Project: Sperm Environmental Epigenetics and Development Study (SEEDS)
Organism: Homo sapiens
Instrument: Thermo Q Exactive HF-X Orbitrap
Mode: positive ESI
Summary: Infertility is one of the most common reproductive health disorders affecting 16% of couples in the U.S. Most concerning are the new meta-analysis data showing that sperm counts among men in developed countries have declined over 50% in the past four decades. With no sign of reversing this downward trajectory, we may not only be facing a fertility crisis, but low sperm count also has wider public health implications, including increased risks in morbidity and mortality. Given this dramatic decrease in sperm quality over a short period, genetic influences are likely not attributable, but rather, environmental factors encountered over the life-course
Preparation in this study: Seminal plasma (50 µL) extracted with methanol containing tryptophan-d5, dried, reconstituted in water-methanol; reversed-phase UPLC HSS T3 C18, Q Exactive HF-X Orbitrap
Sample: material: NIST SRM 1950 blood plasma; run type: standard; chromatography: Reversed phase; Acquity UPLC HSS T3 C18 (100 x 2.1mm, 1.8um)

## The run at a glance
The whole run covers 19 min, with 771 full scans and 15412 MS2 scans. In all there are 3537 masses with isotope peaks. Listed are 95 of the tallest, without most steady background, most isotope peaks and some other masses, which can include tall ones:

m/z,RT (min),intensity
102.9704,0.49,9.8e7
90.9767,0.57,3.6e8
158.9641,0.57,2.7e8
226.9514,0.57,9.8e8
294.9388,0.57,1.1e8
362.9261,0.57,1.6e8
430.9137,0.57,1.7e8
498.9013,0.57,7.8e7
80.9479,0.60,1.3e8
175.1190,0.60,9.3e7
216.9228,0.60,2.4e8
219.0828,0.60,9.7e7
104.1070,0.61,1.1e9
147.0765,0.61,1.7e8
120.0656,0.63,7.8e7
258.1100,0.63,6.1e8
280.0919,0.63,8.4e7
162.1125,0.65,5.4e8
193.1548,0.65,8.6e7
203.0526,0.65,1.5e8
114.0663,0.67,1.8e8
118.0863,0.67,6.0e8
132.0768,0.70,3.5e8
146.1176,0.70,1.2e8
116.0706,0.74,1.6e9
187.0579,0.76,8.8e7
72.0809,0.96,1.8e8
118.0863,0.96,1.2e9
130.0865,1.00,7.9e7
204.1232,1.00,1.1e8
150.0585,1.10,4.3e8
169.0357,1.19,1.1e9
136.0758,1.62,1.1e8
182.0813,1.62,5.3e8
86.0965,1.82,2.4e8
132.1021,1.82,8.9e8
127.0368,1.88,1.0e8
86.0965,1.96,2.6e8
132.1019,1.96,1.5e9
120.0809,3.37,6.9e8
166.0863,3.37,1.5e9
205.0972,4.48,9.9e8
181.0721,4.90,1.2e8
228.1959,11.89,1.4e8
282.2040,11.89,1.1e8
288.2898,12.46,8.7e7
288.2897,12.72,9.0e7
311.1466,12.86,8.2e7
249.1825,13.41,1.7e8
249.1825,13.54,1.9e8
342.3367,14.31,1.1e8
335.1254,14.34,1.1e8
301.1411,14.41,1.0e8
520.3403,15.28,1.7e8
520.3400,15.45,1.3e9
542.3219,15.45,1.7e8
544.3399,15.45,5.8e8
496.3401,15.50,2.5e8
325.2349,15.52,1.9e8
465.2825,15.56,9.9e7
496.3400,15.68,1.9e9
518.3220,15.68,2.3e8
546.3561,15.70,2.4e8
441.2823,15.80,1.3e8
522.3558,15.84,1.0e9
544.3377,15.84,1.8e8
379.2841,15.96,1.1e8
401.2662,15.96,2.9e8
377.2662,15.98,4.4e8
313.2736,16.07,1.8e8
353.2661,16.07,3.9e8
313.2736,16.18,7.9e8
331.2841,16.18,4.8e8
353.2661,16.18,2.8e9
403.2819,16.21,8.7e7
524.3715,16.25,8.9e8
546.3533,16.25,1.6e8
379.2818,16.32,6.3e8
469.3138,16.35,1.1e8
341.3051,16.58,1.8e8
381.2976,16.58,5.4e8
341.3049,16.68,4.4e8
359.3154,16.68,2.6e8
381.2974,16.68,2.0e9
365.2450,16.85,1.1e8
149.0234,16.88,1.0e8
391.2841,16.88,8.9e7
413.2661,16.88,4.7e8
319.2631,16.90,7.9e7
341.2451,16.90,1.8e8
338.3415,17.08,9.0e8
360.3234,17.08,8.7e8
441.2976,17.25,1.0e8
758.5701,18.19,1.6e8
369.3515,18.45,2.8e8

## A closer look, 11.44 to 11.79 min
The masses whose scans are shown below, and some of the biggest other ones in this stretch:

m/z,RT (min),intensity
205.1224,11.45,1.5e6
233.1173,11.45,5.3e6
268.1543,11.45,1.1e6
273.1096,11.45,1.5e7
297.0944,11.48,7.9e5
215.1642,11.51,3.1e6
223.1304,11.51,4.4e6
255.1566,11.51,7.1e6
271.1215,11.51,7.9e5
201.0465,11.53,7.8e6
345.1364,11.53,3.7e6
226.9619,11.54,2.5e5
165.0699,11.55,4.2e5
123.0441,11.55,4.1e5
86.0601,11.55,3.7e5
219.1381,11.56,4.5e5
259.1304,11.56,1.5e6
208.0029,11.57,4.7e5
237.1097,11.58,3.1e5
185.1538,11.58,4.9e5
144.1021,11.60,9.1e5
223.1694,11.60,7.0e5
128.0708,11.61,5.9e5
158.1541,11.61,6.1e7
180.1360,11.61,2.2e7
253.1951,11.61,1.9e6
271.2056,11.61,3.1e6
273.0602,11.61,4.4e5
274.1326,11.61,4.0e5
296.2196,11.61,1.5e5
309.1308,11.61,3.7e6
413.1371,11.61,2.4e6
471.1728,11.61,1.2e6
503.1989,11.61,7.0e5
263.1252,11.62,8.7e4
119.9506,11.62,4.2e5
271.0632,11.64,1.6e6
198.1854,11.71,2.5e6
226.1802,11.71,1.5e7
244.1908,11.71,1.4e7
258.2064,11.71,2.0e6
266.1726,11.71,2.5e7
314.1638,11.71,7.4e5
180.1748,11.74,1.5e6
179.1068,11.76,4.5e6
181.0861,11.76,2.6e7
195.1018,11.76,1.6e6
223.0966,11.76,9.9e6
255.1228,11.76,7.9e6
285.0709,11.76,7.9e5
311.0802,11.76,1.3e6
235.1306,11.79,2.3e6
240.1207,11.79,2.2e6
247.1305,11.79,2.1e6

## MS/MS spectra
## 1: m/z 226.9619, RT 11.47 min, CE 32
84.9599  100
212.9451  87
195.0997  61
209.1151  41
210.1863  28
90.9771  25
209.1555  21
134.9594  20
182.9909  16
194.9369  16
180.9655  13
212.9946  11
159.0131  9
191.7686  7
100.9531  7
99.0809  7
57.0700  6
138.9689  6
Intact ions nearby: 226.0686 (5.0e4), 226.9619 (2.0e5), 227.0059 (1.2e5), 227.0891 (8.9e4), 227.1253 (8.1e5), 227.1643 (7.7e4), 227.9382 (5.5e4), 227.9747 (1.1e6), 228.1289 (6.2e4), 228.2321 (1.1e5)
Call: No formula scored well. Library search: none. The spectrum may be mixed.

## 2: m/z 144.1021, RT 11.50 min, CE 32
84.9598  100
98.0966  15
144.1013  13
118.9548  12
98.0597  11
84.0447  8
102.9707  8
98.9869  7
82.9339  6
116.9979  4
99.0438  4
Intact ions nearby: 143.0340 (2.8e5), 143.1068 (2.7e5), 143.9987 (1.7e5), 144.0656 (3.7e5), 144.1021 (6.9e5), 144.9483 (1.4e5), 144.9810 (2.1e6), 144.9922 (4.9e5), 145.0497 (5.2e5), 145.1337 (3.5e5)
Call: Composition C7H14NO2+; not identified further. Some main peaks are unassigned, so the spectrum may be mixed. The spectrum may be mixed.

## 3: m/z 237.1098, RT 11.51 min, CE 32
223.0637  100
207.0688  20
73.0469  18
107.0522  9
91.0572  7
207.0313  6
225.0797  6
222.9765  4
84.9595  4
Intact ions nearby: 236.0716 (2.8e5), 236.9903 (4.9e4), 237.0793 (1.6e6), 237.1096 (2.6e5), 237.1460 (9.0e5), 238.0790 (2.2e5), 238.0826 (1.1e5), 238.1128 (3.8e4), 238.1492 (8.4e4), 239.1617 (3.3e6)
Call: Likely siloxane background ion. The spectrum may be mixed.

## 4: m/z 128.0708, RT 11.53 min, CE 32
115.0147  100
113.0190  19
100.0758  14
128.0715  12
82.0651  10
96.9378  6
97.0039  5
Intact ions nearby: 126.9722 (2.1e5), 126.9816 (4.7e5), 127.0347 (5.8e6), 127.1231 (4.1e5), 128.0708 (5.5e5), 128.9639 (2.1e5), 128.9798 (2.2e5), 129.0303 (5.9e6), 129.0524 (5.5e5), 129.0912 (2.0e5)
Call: Composition C6H10NO2+; not identified further. A better scan would help confirm this. Some main peaks are unassigned, so the spectrum may be mixed. The spectrum may be mixed.

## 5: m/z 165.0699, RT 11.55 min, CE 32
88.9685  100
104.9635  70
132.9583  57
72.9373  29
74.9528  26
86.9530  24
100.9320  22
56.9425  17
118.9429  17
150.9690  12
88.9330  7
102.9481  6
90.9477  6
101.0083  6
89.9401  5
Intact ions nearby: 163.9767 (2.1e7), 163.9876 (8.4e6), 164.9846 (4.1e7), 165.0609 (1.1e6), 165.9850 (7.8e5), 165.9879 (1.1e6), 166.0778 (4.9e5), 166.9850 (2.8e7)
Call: Tentative composition C13H9+. Possibly formed in the source. Some main peaks are unassigned, so the spectrum may be mixed. The spectrum may be mixed.

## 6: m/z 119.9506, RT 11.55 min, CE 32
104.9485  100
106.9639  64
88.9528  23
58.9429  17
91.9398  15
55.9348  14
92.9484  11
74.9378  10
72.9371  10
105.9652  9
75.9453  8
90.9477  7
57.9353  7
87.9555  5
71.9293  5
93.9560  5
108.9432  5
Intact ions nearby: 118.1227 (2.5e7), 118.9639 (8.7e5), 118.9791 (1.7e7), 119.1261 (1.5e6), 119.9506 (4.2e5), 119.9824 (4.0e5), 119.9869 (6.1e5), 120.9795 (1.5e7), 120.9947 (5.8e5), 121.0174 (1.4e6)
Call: Likely inorganic or metal-containing ion. The spectrum may be mixed.

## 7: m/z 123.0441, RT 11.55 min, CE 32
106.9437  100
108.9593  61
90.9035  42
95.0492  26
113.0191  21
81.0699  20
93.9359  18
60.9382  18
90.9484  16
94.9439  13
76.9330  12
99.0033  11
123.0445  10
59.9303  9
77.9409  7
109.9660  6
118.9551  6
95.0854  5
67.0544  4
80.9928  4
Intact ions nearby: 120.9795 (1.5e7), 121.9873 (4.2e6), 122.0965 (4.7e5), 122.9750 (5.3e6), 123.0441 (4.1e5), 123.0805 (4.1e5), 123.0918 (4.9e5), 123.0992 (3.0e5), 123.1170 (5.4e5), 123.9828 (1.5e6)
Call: Tentative composition C7H7O2+. The call may need more than this one scan. Some main peaks are unassigned, so the spectrum may be mixed. The spectrum may be mixed.

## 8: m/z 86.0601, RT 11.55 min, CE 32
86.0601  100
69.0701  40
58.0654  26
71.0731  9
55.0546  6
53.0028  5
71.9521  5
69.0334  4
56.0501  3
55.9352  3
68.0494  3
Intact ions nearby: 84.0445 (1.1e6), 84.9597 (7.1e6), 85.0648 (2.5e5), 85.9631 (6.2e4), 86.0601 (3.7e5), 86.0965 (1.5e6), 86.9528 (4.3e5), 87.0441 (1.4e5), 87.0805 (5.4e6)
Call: Composition C4H8NO+; not identified further. Possibly formed in the source. The spectrum may be mixed.

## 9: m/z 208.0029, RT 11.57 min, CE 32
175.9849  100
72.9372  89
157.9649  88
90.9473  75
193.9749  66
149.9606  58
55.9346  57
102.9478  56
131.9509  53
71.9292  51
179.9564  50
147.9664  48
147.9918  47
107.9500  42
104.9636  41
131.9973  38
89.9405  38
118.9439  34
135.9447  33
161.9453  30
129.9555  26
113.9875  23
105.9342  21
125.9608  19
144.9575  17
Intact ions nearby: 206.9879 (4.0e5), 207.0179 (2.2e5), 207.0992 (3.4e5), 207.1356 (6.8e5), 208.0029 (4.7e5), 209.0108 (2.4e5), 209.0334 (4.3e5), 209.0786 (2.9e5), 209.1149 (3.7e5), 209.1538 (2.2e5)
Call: Likely inorganic or metal-containing ion.

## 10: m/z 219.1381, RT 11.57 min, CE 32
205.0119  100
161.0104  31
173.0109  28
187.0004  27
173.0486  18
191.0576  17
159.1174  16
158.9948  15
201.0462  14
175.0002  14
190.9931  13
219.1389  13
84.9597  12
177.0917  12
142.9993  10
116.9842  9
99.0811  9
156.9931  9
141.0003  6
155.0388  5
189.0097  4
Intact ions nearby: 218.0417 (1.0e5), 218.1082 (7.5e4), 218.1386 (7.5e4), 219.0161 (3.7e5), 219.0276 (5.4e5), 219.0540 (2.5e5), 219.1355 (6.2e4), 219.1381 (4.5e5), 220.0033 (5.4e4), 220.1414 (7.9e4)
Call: Tentative composition C14H19O2+. The call may need more than this one scan. Some main peaks are unassigned, so the spectrum may be mixed. The spectrum may be mixed.

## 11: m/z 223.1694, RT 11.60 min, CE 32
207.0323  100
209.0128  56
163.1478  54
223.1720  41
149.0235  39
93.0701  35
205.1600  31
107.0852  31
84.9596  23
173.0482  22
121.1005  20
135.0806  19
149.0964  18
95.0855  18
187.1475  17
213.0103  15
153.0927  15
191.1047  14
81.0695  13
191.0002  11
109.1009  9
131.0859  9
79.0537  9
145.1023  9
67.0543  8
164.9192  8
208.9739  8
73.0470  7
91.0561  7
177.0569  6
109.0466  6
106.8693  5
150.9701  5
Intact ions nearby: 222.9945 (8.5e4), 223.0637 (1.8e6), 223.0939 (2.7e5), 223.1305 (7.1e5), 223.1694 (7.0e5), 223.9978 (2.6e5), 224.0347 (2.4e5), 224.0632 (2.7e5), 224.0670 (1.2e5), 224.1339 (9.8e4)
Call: Tentative composition C14H23O2+. The spectrum may be mixed.

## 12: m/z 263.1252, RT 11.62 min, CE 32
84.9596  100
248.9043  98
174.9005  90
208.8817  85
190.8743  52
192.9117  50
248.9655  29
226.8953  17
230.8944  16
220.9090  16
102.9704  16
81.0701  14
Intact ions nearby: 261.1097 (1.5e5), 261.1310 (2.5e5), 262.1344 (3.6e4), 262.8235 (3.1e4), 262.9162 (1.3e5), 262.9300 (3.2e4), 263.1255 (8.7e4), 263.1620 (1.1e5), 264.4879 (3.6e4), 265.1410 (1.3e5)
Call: Likely inorganic or metal-containing ion. The spectrum may be mixed.

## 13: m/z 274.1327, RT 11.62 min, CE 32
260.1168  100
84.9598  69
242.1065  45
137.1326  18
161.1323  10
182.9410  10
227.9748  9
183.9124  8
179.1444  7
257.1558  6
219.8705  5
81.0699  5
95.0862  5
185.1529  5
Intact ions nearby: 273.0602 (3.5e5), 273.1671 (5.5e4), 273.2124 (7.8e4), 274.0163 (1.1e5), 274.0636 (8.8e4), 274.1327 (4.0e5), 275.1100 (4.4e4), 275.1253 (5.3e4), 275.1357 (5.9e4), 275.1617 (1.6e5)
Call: Neutral losses: CH4O to 242.1065. Fragments with one fitting formula: 137.1326 C10H17+. No formula scored well. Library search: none.

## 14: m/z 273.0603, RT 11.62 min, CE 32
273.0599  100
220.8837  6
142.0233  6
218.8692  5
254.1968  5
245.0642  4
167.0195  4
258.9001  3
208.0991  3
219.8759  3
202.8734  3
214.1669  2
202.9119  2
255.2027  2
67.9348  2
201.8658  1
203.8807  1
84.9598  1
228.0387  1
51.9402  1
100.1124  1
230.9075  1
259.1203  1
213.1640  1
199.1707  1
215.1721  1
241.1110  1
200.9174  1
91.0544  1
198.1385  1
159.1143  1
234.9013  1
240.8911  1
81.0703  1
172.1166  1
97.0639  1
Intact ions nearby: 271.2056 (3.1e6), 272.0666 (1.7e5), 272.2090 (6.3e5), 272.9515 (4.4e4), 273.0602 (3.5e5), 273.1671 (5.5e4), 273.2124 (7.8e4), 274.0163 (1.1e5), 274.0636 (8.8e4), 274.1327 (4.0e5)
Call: Neutral losses: CH3NO to 228.0387. Fragments with one fitting formula: 81.0703 C6H9+. No formula scored well. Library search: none.

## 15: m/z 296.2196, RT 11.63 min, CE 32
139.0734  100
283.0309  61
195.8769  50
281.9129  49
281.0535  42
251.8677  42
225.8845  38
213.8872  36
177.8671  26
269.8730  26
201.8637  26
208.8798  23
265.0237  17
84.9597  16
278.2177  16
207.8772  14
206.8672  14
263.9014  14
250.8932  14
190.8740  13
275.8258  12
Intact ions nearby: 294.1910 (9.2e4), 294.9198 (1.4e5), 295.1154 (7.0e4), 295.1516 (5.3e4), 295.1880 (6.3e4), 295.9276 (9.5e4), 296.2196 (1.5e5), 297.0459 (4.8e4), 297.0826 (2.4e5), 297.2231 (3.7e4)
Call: Likely inorganic or metal-containing ion. A better scan would help confirm this.

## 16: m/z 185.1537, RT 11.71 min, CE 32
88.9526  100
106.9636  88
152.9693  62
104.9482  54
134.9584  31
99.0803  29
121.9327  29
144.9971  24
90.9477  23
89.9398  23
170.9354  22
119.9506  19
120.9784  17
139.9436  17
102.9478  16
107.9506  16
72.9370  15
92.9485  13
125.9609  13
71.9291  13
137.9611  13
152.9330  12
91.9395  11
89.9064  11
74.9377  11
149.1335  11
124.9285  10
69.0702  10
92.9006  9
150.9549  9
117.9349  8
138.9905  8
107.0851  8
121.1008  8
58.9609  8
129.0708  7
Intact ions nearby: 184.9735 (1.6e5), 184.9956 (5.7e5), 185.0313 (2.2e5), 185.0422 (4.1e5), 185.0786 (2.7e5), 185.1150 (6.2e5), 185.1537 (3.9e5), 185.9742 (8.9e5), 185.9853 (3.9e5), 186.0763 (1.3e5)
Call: C11H21O2+; most likely C11H20O2 as [M+H]+. No structure assigned. Some main peaks are unassigned, so the spectrum may be mixed. The spectrum may be mixed.

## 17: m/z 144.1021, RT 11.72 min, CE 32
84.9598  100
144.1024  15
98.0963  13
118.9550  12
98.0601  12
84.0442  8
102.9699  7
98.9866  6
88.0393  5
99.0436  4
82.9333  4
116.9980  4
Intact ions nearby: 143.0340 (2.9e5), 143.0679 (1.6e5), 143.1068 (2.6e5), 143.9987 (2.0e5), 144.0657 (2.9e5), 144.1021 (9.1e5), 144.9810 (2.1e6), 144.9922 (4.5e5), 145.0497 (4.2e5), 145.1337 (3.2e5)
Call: Composition C7H14NO2+; not identified further. Some main peaks are unassigned, so the spectrum may be mixed.

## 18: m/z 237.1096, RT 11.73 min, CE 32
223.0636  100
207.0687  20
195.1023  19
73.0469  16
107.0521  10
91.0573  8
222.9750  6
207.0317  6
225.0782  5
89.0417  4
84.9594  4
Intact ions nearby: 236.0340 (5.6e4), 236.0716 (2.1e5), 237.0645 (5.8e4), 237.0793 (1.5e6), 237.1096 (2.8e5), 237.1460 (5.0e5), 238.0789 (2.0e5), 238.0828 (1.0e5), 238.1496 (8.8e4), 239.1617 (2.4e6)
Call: Likely siloxane background ion. The spectrum may be mixed.

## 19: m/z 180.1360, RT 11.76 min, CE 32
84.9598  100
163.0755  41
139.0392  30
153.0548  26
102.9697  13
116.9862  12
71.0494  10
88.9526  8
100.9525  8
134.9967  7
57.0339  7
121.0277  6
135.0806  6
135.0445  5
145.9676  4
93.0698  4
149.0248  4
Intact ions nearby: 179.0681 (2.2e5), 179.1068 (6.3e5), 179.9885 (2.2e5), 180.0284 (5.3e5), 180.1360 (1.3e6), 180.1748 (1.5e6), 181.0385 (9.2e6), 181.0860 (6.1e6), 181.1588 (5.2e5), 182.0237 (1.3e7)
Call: Fragments with one fitting formula: 71.0494 C4H7O+, 57.0339 C3H5O+. No formula scored well. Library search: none. The spectrum may be mixed.

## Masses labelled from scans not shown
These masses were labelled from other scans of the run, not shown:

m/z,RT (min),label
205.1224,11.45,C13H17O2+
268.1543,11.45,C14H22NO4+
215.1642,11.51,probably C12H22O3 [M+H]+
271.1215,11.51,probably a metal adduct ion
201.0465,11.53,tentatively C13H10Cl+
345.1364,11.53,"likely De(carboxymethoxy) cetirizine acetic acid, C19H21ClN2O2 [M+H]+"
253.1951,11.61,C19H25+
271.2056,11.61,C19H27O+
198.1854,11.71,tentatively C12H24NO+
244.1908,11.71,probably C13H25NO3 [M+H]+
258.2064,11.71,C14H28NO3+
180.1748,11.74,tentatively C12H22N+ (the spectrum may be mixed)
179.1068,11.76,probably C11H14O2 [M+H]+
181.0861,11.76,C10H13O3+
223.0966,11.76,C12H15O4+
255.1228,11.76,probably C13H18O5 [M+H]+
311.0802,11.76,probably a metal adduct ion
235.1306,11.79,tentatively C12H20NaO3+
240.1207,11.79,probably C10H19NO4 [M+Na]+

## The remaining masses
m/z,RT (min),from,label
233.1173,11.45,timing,probably [M+H-H2O]+ of the molecule that gives 268.1543 (C14H18O4)
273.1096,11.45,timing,probably [M+Na]+ of the molecule that gives 268.1543 (C14H18O4)
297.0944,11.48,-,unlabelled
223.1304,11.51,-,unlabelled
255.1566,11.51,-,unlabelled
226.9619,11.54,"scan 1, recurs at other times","unlabelled (perhaps background, or a peak's tail)"
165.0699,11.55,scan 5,tentatively C13H9+ (the spectrum may be mixed)
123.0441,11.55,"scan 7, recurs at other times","tentatively C7H7O2+ (the spectrum may be mixed) (perhaps background, or a peak's tail)"
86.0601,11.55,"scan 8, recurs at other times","probably C4H8NO+ (the spectrum may be mixed) (perhaps background, or a peak's tail)"
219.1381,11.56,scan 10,tentatively C14H19O2+ (the spectrum may be mixed)
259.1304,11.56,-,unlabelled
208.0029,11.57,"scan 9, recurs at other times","probably an inorganic or metal-containing ion (perhaps background, or a peak's tail)"
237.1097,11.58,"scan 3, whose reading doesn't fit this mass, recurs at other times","unlabelled (perhaps background, or a peak's tail)"
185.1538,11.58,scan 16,probably C11H20O2 [M+H]+ (the spectrum may be mixed)
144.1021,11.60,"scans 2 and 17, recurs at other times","probably C7H14NO2+ (the spectrum may be mixed) (perhaps background, or a peak's tail)"
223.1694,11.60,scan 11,tentatively C14H23O2+ (the spectrum may be mixed)
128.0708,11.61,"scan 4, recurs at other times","probably C6H10NO2+ (the spectrum may be mixed) (perhaps background, or a peak's tail)"
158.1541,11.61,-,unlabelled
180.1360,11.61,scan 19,unlabelled
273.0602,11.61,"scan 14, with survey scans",probably an isotope peak of 271.0632
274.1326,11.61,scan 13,unlabelled
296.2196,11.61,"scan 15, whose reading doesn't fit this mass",unlabelled
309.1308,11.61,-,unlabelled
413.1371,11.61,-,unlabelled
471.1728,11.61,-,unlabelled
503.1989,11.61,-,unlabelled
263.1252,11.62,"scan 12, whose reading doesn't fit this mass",unlabelled
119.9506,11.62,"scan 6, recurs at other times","probably an inorganic or metal-containing ion (perhaps background, or a peak's tail)"
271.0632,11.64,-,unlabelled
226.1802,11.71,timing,probably [M+H-H2O]+ of the molecule that gives 244.1908 (C13H25NO3)
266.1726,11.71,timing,probably [M+Na]+ of the molecule that gives 244.1908 (C13H25NO3)
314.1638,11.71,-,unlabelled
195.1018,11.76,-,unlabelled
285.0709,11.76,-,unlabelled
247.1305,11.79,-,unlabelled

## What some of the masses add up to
- At 11.45 min, 3 masses probably come from one molecule, C14H18O4: 268.1543 [M+NH4]+, 273.1096 [M+Na]+ and 233.1173 [M+H-H2O]+.
- At 11.71 min, 3 masses probably come from one molecule, C13H25NO3: 244.1908 [M+H]+, 266.1726 [M+Na]+ and 226.1802 [M+H-H2O]+.